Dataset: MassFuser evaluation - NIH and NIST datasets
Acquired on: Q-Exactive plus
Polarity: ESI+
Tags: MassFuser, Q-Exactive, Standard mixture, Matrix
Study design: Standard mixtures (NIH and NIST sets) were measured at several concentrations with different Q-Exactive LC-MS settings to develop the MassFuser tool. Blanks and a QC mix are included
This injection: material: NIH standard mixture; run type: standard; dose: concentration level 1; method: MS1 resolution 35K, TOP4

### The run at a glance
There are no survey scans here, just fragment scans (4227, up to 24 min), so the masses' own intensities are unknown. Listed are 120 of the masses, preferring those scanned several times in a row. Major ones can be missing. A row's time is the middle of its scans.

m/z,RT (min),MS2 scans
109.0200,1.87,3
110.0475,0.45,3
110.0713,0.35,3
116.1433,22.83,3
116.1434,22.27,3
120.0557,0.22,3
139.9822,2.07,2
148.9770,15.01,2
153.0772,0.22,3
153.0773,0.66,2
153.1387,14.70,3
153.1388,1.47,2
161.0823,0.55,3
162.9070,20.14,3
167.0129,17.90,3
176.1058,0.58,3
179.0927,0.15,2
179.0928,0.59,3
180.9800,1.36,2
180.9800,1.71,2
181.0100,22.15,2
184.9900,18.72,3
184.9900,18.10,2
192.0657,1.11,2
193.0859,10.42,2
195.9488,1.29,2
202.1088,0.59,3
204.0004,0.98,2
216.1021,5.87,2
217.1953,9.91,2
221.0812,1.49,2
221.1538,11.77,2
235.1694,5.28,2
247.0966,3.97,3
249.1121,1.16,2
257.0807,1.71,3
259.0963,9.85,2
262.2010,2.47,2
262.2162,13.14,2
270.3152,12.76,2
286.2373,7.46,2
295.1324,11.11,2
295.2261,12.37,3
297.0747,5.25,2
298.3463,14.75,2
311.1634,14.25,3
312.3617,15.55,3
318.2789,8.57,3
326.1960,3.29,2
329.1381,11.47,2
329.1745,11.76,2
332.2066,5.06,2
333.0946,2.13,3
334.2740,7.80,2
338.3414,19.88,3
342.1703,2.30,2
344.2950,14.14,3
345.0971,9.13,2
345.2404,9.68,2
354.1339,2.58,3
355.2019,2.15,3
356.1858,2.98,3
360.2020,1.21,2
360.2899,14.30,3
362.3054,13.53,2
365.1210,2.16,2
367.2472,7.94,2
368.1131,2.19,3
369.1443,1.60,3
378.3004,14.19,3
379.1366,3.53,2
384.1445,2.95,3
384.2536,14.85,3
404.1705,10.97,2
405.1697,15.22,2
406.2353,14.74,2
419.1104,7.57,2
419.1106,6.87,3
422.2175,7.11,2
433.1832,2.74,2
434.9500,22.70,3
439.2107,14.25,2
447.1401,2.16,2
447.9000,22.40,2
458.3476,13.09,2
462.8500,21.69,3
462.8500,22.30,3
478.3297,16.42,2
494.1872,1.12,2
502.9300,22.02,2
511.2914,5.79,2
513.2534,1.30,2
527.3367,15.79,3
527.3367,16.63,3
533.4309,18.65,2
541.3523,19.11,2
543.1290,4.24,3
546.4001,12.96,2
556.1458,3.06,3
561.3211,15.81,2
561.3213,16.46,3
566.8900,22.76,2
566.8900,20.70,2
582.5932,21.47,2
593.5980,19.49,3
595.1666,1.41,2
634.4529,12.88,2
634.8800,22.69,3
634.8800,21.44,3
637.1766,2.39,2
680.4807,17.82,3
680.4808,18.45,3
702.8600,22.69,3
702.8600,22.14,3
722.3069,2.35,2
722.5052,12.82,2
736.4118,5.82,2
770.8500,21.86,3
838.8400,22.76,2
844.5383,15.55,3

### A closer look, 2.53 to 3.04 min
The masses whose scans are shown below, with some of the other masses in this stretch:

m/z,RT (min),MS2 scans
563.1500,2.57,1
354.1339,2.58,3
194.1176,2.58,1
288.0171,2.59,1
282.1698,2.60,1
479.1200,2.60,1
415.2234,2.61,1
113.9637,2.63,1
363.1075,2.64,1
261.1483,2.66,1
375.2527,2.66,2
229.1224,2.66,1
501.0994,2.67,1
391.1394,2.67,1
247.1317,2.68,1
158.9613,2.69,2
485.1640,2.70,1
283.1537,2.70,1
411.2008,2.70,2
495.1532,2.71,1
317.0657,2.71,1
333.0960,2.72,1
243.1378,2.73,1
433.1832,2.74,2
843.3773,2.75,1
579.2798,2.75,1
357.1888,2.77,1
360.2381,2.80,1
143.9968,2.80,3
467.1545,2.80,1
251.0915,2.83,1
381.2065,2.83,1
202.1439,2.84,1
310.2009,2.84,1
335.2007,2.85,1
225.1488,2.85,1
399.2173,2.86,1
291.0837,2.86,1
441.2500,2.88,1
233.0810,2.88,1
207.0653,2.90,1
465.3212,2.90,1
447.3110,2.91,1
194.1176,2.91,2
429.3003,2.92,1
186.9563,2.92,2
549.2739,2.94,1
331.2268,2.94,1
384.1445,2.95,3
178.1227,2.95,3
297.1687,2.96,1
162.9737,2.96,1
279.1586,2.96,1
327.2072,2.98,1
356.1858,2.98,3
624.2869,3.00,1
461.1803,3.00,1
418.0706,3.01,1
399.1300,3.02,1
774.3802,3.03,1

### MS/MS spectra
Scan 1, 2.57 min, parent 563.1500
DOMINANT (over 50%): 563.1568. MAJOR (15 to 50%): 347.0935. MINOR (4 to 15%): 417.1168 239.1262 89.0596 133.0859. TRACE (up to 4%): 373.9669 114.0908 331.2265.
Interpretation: Small ions: 133.0859 C6H13O3+, 89.0596 C4H9O2+. Commonly read as 89.0596 (polyethylene glycol unit), though other structures fit.

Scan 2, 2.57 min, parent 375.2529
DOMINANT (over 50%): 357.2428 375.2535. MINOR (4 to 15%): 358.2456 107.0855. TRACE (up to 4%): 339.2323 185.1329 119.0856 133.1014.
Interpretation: [M+H]+ of C23H34O4, probably Digitoxigenin, CC12CCC(O)CC1CCC1C2CCC2(C)C(C3=CC(=O)OC3)CCC12O. Confidence 0.78. Class: Steroids and steroid derivatives.
Peaks: m/z 375.2535 C23H35O4+ (precursor); m/z 357.2428 C23H33O3+ (loss of H2O); m/z 107.0855 C8H11+
Ranked candidates for C23H34O4 [M+H]+: 0.78 Digitoxigenin, CC12CCC(O)CC1CCC1C2CCC2(C)C(C3=CC(=O)OC3)CCC12O; 0.06 CC12CCC(O)CC1CCC1C2CCC2(C)C1CCC2(O)C1=CC(=O)OC1; 0.16 not listed

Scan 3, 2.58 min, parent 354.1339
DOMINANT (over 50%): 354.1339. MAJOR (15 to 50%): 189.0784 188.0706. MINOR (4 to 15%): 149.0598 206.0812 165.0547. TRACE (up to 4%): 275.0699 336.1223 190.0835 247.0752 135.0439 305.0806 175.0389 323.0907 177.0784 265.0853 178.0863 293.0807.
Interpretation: [M+H]+, C20H19NO5, CN1CCc2cc3c(cc2C(=O)Cc2ccc4c(c2C1)OCO4)OCO3, Protopine [level 2] Could also be 3-methyl-8,10,20,22-tetraoxa-3-azapentacyclo[15.7.0.0,.0,.0,]tetracosa-1(17),5,7(11),12,18,23-hexaen-14-one (CN1Cc2cc3c(cc2CCC(=O)c2cc4c(cc2C1)OCO4)OCO3). Compound class: Alkaloids and derivatives > Protopine alkaloids.
Peaks: m/z 354.1339 C20H20NO5+ (precursor); m/z 336.1223 C20H18NO4+ (loss of H2O); m/z 323.0907 C19H15O5+ (loss of CH5N); m/z 305.0806 C19H13O4+; m/z 293.0807 C18H13O4+ (loss of C2H7NO); m/z 275.0699 C18H11O3+; m/z 265.0853 C17H13O3+ (loss of C3H7NO2); m/z 247.0752 C17H11O2+; m/z 206.0812 C11H12NO3+; m/z 189.0784 C11H11NO2+•; m/z 188.0706 C11H10NO2+; m/z 178.0863 C10H12NO2+; m/z 175.0389 C10H7O3+; m/z 165.0547 C9H9O3+; m/z 149.0598 C9H9O2+; m/z 135.0439 C8H7O2+

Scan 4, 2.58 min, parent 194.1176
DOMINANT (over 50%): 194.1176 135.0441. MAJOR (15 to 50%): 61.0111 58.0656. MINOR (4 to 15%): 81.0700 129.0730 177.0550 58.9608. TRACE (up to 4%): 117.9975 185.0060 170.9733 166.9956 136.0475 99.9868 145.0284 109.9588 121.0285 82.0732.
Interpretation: Ion C11H16NO2+, likely [M+H]+ of C11H15NO2; structure open. Confidence 0.81.
Peaks: m/z 194.1176 C11H16NO2+ (precursor); m/z 135.0441 C8H7O2+ (loss of C3H9N); m/z 81.0700 C6H9+; m/z 58.0656 C3H8N+

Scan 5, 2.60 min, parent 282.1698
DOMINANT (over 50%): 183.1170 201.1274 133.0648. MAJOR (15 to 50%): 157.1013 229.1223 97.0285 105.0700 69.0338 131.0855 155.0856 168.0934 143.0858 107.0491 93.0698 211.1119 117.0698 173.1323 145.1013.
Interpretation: Ion C15H24NO4+, likely [M+NH4]+ of C15H20O4; structure open. Confidence 0.99. Class: Prenol lipids.
Peaks: m/z 229.1223 C15H17O2+ (loss of 2 H2O + NH3); m/z 211.1119 C15H15O+; m/z 201.1274 C14H17O+; m/z 183.1170 C14H15+; m/z 173.1323 C13H17+; m/z 168.0934 C13H12+•; m/z 157.1013 C12H13+; m/z 155.0856 C12H11+; m/z 145.1013 C11H13+; m/z 143.0858 C11H11+; m/z 133.0648 C9H9O+; m/z 131.0855 C10H11+; m/z 117.0698 C9H9+; m/z 107.0491 C7H7O+; m/z 105.0700 C8H9+; m/z 97.0285 C5H5O2+; m/z 93.0698 C7H9+; m/z 69.0338 C4H5O+

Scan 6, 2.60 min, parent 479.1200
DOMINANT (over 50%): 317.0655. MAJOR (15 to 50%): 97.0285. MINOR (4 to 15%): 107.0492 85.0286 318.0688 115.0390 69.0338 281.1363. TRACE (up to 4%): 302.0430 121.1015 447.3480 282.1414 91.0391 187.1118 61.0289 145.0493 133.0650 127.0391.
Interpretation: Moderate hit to Isorhamnetin-3-O-glucoside, COc1cc(-c2oc3cc(O)cc(O)c3c(=O)c2OC2OC(CO)C(O)C(O)C2O)ccc1O; C22H22O12 as [M+H]+. The formula is firmer than the structure. Belongs to Flavonoids.
Peaks: m/z 317.0655 C16H13O7+; m/z 127.0391 C6H7O3+; m/z 97.0285 C5H5O2+; m/z 85.0286 C4H5O2+; m/z 69.0338 C4H5O+; m/z 61.0289 C2H5O2+

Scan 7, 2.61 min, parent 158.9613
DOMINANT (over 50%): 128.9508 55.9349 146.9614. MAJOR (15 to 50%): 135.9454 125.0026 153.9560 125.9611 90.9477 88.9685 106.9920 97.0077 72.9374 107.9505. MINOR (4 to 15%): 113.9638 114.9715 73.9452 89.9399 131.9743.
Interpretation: Reads as inorganic or metal-containing ion. Confidence 0.80.

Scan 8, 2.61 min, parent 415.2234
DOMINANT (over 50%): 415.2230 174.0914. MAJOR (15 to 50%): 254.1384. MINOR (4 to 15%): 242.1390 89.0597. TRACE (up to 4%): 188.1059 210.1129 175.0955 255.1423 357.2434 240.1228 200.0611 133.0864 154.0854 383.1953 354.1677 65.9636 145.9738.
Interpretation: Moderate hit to Methyle reserpate, COC(=O)C1C2CC3c4[nH]c5cc(OC)ccc5c4CCN3CC2CC(O)C1OC; C23H30N2O5 as [M+H]+. The formula is firmer than the structure. Belongs to Alkaloids and derivatives > Yohimbine alkaloids.
Peaks: m/z 415.2230 C23H31N2O5+ (precursor); m/z 383.1953 C22H27N2O4+ (loss of CH4O); m/z 254.1384 C13H20NO4+; m/z 242.1390 C12H20NO4+; m/z 240.1228 C12H18NO4+; m/z 210.1129 C11H16NO3+; m/z 174.0914 C11H12NO+

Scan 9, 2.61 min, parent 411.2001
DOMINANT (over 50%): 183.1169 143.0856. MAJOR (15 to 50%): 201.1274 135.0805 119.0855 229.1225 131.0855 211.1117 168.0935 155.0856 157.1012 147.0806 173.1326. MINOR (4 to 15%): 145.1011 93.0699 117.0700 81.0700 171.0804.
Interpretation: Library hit: C=CC1(C)CC(OC(=O)C(=C)C(O)CO)C(C(=C)C(=O)OC)C(O)C1C(=C)CO; C21H30O8; [M+H]+.
Peaks: m/z 229.1225 C15H17O2+; m/z 211.1117 C15H15O+; m/z 201.1274 C14H17O+; m/z 183.1169 C14H15+; m/z 173.1326 C13H17+; m/z 171.0804 C12H11O+; m/z 168.0935 C13H12+•; m/z 157.1012 C12H13+; m/z 155.0856 C12H11+; m/z 147.0806 C10H11O+; m/z 145.1011 C11H13+; m/z 143.0856 C11H11+; m/z 135.0805 C9H11O+; m/z 131.0855 C10H11+; m/z 119.0855 C9H11+; m/z 117.0700 C9H9+; m/z 93.0699 C7H9+; m/z 81.0700 C6H9+

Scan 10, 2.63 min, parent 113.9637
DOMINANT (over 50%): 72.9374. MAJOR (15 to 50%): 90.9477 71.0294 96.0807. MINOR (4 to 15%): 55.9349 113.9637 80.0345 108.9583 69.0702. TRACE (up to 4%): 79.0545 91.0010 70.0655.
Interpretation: Probably not a sample metabolite as such: iron adduct ion, FeC2H4NO+. Confidence 0.97.

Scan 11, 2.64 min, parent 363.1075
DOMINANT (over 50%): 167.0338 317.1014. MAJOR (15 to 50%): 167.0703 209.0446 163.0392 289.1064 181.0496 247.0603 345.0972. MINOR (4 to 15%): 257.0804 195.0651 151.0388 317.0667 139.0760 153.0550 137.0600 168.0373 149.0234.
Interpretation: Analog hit: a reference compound | COc1cc(O)c2c(c1)OC(c1ccc(O)c(O)c1)C(=O)C2O | [M+H]+ | delta +44.0262 | +C2H4O. Ion C18H19O8+, neutral C18H18O8. The scaffold is a hypothesis.
Peaks: m/z 345.0972 C18H17O7+ (loss of H2O); m/z 317.1014 C17H17O6+ (loss of CH2O2); m/z 289.1064 C16H17O5+ (loss of C2H2O3); m/z 257.0804 C15H13O4+; m/z 247.0603 C13H11O5+; m/z 209.0446 C10H9O5+; m/z 195.0651 C10H11O4+; m/z 181.0496 C9H9O4+; m/z 167.0703 C9H11O3+; m/z 167.0338 C8H7O4+; m/z 163.0392 C9H7O3+; m/z 153.0550 C8H9O3+; m/z 151.0388 C8H7O3+; m/z 139.0760 C8H11O2+

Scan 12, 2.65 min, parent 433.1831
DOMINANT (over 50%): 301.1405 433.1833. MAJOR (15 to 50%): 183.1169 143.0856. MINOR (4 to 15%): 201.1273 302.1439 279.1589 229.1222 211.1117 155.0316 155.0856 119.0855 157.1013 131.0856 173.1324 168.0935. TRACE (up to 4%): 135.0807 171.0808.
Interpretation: Appears at about the same time as scan 9, and together they fit one molecule, C21H30O8, as [M+H]+ there and [M+Na]+ here. The ion is then C21H30NaO8+.
Peaks: m/z 433.1833 C21H30NaO8+ (precursor); m/z 301.1405 C16H22NaO4+; m/z 279.1589 C16H23O4+; m/z 229.1222 C15H17O2+; m/z 211.1117 C15H15O+; m/z 201.1273 C14H17O+; m/z 183.1169 C14H15+; m/z 173.1324 C13H17+; m/z 157.1013 C12H13+; m/z 155.0856 C12H11+; m/z 155.0316 C5H8NaO4+; m/z 143.0856 C11H11+; m/z 131.0856 C10H11+; m/z 119.0855 C9H11+

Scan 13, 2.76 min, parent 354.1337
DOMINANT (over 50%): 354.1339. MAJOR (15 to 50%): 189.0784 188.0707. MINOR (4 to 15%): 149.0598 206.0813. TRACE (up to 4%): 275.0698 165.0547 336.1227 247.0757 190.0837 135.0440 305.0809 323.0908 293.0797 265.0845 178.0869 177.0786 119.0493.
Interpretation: Putatively Protopine (C20H19NO5, [M+H]+): CN1CCc2cc3c(cc2C(=O)Cc2ccc4c(c2C1)OCO4)OCO3 Alternative with the same formula: 3-methyl-8,10,20,22-tetraoxa-3-azapentacyclo[15.7.0.0,.0,.0,]tetracosa-1(17),5,7(11),12,18,23-hexaen-14-one (CN1Cc2cc3c(cc2CCC(=O)c2cc4c(cc2C1)OCO4)OCO3). (Alkaloids and derivatives / Protopine alkaloids).
Peaks: m/z 354.1339 C20H20NO5+ (precursor); m/z 336.1227 C20H18NO4+ (loss of H2O); m/z 323.0908 C19H15O5+ (loss of CH5N); m/z 305.0809 C19H13O4+; m/z 275.0698 C18H11O3+; m/z 247.0757 C17H11O2+; m/z 206.0813 C11H12NO3+; m/z 189.0784 C11H11NO2+•; m/z 188.0707 C11H10NO2+; m/z 178.0869 C10H12NO2+; m/z 165.0547 C9H9O3+; m/z 149.0598 C9H9O2+; m/z 135.0440 C8H7O2+

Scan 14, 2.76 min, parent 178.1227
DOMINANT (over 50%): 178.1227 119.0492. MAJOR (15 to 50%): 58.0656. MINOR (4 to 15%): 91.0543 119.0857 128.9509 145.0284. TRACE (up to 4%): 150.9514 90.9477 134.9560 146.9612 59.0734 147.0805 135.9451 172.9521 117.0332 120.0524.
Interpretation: Ion formula C11H16NO+; adduct and structure open. Confidence 1.00.
Peaks: m/z 178.1227 C11H16NO+ (precursor); m/z 119.0857 C9H11+ (loss of C2H5NO); m/z 119.0492 C8H7O+ (loss of C3H9N); m/z 91.0543 C7H7+ (loss of C4H9NO); m/z 58.0656 C3H8N+
Ranked candidates for C11H16NO [M]+: 0.08 (3-formylphenyl)methyl-trimethylazanium, C[N+](C)(C)Cc1cccc(C=O)c1; 0.05 (2-formylphenyl)methyl-trimethylazanium, C[N+](C)(C)Cc1ccccc1C=O; 0.87 not listed

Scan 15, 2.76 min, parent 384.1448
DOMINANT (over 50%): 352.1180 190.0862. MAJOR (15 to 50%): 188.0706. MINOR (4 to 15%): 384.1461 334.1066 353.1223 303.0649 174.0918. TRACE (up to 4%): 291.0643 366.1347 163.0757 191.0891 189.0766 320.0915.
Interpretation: Putatively Rhoeadine (C21H21NO6, [M+H]+): COC1OC2c3cc4c(cc3CCN(C)C2c2ccc3c(c21)OCO3)OCO4.
Peaks: m/z 384.1461 C21H22NO6+ (precursor); m/z 366.1347 C21H20NO5+ (loss of H2O); m/z 352.1180 C20H18NO5+ (loss of CH4O); m/z 334.1066 C20H16NO4+; m/z 320.0915 C19H14NO4+; m/z 303.0649 C19H11O4+; m/z 291.0643 C18H11O4+; m/z 190.0862 C11H12NO2+; m/z 188.0706 C11H10NO2+

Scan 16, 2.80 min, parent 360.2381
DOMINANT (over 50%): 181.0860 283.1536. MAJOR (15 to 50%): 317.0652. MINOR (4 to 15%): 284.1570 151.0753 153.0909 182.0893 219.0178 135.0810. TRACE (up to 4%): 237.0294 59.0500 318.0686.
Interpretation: Tentative composition C18H34NO6+. Confidence 0.83.
Peaks: m/z 283.1536 C15H23O5+; m/z 181.0860 C10H13O3+; m/z 153.0909 C9H13O2+; m/z 151.0753 C9H11O2+; m/z 135.0810 C9H11O+

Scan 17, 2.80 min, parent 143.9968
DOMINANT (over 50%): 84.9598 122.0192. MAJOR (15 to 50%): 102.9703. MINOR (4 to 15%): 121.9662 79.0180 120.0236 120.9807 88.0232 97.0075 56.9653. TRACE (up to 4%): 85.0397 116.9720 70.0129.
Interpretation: Reads as inorganic or metal-containing ion. This scan alone may not settle the call. Confidence 0.78.

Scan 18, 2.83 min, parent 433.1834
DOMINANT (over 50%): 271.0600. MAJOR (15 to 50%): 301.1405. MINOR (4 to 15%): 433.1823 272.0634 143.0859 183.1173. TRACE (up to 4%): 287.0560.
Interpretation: This mass peaks at the same time as that of scan 9, and together they fit one molecule, C21H30O8, as [M+H]+ there and [M+Na]+ here. That would make the ion C21H30NaO8+.

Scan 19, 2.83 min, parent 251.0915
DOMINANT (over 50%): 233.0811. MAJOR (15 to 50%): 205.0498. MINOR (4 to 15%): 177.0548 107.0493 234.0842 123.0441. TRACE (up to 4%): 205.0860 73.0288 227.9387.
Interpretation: [M+H]+ of C13H14O5, probably Citrinin, CC1=C2C(=COC(C)C2C)C(=O)C(C(=O)O)=C1O. Confidence 0.89. Class: Coumarins and derivatives.
Peaks: m/z 233.0811 C13H13O4+ (loss of H2O); m/z 205.0498 C11H9O4+ (loss of C2H6O); m/z 177.0548 C10H9O3+ (loss of C3H6O2); m/z 123.0441 C7H7O2+; m/z 107.0493 C7H7O+
Ranked candidates for C13H14O5 [M+H]+: 0.89 Citrinin, CC1=C2C(=COC(C)C2C)C(=O)C(C(=O)O)=C1O; 0.11 not listed

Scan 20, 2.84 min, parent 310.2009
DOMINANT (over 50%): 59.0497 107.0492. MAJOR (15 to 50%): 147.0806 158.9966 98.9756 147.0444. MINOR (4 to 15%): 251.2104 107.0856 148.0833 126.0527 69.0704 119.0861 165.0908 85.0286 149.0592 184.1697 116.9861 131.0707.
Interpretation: Ion C17H28NO4+, likely [M+H]+ of C17H27NO4; structure open. Confidence 0.77.
Peaks: m/z 184.1697 C11H22NO+; m/z 165.0908 C10H13O2+; m/z 149.0592 C9H9O2+; m/z 147.0806 C10H11O+; m/z 147.0444 C9H7O2+; m/z 131.0707 C6H11O3+; m/z 119.0861 C9H11+; m/z 107.0856 C8H11+; m/z 107.0492 C7H7O+; m/z 85.0286 C4H5O2+; m/z 69.0704 C5H9+; m/z 59.0497 C3H7O+

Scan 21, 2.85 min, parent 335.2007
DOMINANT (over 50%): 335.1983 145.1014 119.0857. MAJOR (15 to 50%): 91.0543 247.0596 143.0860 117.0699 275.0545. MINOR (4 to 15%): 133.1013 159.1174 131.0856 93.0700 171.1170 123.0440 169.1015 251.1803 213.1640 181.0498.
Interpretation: Tentative formulas, best first: C23H27O2+ 0.86; C15H31N2O4S+ 0.09. Assuming C23H27O2+: fragments: 251.1803 C19H23+, 213.1640 C16H21+, 171.1170 C13H15+, 169.1015 C13H13+, 159.1174 C12H15+, 145.1014 C11H13+, 143.0860 C11H11+, 133.1013 C10H13+, 131.0856 C10H11+, 123.0440 C7H7O2+, 119.0857 C9H11+, 117.0699 C9H9+, 93.0700 C7H9+, 91.0543 C7H7+.

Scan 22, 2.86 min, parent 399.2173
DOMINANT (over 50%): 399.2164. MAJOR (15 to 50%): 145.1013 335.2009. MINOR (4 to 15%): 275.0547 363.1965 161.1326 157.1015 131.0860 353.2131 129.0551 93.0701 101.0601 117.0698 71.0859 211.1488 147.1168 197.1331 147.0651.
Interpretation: Ion C24H31O5+, likely [M+H]+ of C24H30O5; structure open. Confidence 0.76.
Peaks: m/z 399.2164 C24H31O5+ (precursor); m/z 363.1965 C24H27O3+ (loss of 2 H2O); m/z 335.2009 C23H27O2+ (loss of CH2O2 + H2O); m/z 211.1488 C16H19+; m/z 197.1331 C15H17+; m/z 161.1326 C12H17+; m/z 157.1015 C12H13+; m/z 147.1168 C11H15+; m/z 147.0651 C6H11O4+; m/z 145.1013 C11H13+; m/z 131.0860 C10H11+; m/z 129.0551 C6H9O3+; m/z 117.0698 C9H9+; m/z 101.0601 C5H9O2+; m/z 93.0701 C7H9+; m/z 71.0859 C5H11+
Ranked candidates for C24H30O5 [M+H]+: 0.20 Resibufagin, CC12CCC3C(CCC4CC(O)CCC43C=O)C13OC3CC2c1ccc(=O)oc1; 0.14 CC12CCC3C(CCC4=CC(O)CCC43C=O)C1(O)CCC2c1ccc(=O)oc1; 0.12 CC12CCC3C(CCC4(O)C=CCCC34C=O)C1(O)CCC2c1ccc(=O)oc1; 0.08 CC12CCC3C(CCC4(O)CC(O)CCC34C=O)C1=CCC2c1ccc(=O)oc1; 0.46 not listed

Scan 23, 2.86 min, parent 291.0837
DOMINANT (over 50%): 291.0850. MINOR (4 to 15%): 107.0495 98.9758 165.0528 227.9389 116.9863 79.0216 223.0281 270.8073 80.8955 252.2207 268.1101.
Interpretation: Ion formula C13H16NaO6+; adduct and structure open. Another ion of the same compound would help confirm this.

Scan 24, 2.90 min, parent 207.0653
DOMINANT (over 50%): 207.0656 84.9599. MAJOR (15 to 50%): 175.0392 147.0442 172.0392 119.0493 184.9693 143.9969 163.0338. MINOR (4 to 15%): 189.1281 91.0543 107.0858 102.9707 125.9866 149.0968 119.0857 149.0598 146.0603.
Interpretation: Probably not a sample metabolite as such: calcium adduct ion, CaC5H15N2O4+. Confidence 0.65.

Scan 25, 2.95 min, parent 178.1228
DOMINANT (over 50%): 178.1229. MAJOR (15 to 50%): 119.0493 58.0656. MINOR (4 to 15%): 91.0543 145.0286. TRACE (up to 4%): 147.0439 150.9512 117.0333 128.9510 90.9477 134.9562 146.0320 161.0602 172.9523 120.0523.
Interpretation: [M]+ of C11H16NO, probably trimethyl(phenacyl)azanium, C[N+](C)(C)CC(=O)c1ccccc1. This scan alone may not settle the call. Confidence 0.72.
Peaks: m/z 178.1229 C11H16NO+ (precursor); m/z 119.0493 C8H7O+ (piece *CC(=O)c1ccccc1); m/z 91.0543 C7H7+ (loss of C4H9NO); m/z 58.0656 C3H8N+ dimethyliminium
Ranked candidates for C11H16NO [M]+: 0.72 trimethyl(phenacyl)azanium, C[N+](C)(C)CC(=O)c1ccccc1; 0.28 not listed

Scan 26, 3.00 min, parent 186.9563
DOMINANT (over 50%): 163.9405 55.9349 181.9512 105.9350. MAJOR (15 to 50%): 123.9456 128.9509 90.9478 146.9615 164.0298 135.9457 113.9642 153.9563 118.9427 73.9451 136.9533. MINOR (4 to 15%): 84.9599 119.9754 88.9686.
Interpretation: Reads as inorganic or metal-containing ion. Confidence 0.80.

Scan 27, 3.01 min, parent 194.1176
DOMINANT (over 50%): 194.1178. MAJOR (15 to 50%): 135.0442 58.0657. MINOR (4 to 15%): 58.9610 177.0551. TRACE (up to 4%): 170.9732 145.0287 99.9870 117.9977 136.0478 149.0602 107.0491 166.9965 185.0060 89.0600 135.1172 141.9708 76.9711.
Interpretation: Ion formula C11H16NO2+; adduct and structure open. This scan alone may not settle the call. Confidence 0.98.
Peaks: m/z 194.1178 C11H16NO2+ (precursor); m/z 149.0602 C9H9O2+ (loss of C2H7N); m/z 135.0442 C8H7O2+ (loss of C3H9N); m/z 107.0491 C7H7O+ (loss of C4H9NO); m/z 58.0657 C3H8N+

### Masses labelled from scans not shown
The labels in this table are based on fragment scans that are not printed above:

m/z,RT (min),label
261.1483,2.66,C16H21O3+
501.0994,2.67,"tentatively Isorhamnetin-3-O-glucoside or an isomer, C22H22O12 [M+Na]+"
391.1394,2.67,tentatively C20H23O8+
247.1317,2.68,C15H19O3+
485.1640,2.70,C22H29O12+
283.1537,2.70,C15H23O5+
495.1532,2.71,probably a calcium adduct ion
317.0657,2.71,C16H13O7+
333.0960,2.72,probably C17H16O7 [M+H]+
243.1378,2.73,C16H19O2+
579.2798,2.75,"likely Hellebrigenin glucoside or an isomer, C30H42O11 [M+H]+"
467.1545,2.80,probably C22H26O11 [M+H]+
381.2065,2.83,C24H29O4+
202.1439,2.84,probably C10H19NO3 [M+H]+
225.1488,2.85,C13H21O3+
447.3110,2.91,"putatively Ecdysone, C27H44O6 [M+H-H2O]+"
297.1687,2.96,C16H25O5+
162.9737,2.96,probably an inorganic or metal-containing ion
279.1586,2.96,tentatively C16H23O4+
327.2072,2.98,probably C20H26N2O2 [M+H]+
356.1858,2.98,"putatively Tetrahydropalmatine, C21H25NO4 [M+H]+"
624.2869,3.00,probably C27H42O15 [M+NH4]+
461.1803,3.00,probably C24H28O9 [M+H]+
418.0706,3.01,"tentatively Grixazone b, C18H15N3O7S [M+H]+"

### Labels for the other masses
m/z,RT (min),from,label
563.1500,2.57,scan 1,unknown
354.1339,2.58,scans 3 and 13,"putatively Protopine or an isomer, C20H19NO5 [M+H]+"
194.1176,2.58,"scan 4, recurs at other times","probably C11H15NO2 [M+H]+ (perhaps background, or a peak's tail)"
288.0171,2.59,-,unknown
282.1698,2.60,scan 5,probably C15H20O4 [M+NH4]+
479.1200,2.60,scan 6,"tentatively Isorhamnetin-3-O-glucoside or an isomer, C22H22O12 [M+H]+"
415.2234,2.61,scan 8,"tentatively Methyle reserpate or an isomer, C23H30N2O5 [M+H]+"
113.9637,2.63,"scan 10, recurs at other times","probably an iron adduct ion (perhaps background, or a peak's tail)"
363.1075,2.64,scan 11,probably C18H18O8 [M+H]+
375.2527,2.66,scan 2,"likely Digitoxigenin, C23H34O4 [M+H]+"
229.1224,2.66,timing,probably [M+H-2H2O]+ of the molecule that gives 282.1698 (C15H20O4)
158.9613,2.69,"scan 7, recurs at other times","probably an inorganic or metal-containing ion (perhaps background, or a peak's tail)"
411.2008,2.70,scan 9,"putatively C=CC1(C)CC(OC(=O)C(=C)C(O)CO)C(C(=C)C(=O)OC)C(O)C1C(=C)CO, C21H30O8 [M+H]+"
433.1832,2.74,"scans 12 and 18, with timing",probably [M+Na]+ of the molecule that gives 411.2008 (C21H30O8)
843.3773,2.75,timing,probably [2M+Na]+ of the molecule that gives 411.2008 (C21H30O8)
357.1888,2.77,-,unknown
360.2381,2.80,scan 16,tentatively C18H34NO6+
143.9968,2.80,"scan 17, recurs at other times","probably an inorganic or metal-containing ion (perhaps background, or a peak's tail)"
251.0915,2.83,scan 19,"likely Citrinin, C13H14O5 [M+H]+"
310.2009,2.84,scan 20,probably C17H27NO4 [M+H]+
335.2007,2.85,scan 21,unknown
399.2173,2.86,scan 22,probably C24H30O5 [M+H]+
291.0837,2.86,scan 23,probably C13H16NaO6+
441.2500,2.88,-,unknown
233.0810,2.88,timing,probably [M+H-H2O]+ of the molecule that gives 251.0915 (likely Citrinin)
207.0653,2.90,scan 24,probably a calcium adduct ion
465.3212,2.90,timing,probably [M+H]+ of the molecule that gives 447.3110 (putatively Ecdysone)
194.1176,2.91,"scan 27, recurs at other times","probably C11H16NO2+ (perhaps background, or a peak's tail)"
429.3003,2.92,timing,probably [M+H-2H2O]+ of the molecule that gives 447.3110 (putatively Ecdysone)
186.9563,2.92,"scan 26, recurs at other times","probably an inorganic or metal-containing ion (perhaps background, or a peak's tail)"
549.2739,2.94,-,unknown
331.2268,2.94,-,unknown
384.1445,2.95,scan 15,"putatively Rhoeadine, C21H21NO6 [M+H]+"
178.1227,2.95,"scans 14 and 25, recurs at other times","likely trimethyl(phenacyl)azanium, C11H16NO [M]+ (perhaps background, or a peak's tail)"
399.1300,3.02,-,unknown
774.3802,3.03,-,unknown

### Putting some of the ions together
- At 2.60 min, 2 masses probably come from one molecule, C15H20O4: 282.1698 [M+NH4]+ and 229.1224 [M+H-2H2O]+.
- At 2.70 min, 3 masses probably come from one molecule, putatively C=CC1(C)CC(OC(=O)C(=C)C(O)CO)C(C(=C)C(=O)OC)C(O)C1C(=C)CO (C21H30O8): 411.2008 [M+H]+, 433.1832 [M+Na]+ and 843.3773 [2M+Na]+.
- At 2.83 min, 2 masses probably come from one molecule, likely Citrinin (C13H14O5): 251.0915 [M+H]+ and 233.0810 [M+H-H2O]+.
- At 2.91 min, 3 masses probably come from one molecule, putatively Ecdysone (C27H44O6): 447.3110 [M+H-H2O]+, 465.3212 [M+H]+ and 429.3003 [M+H-2H2O]+.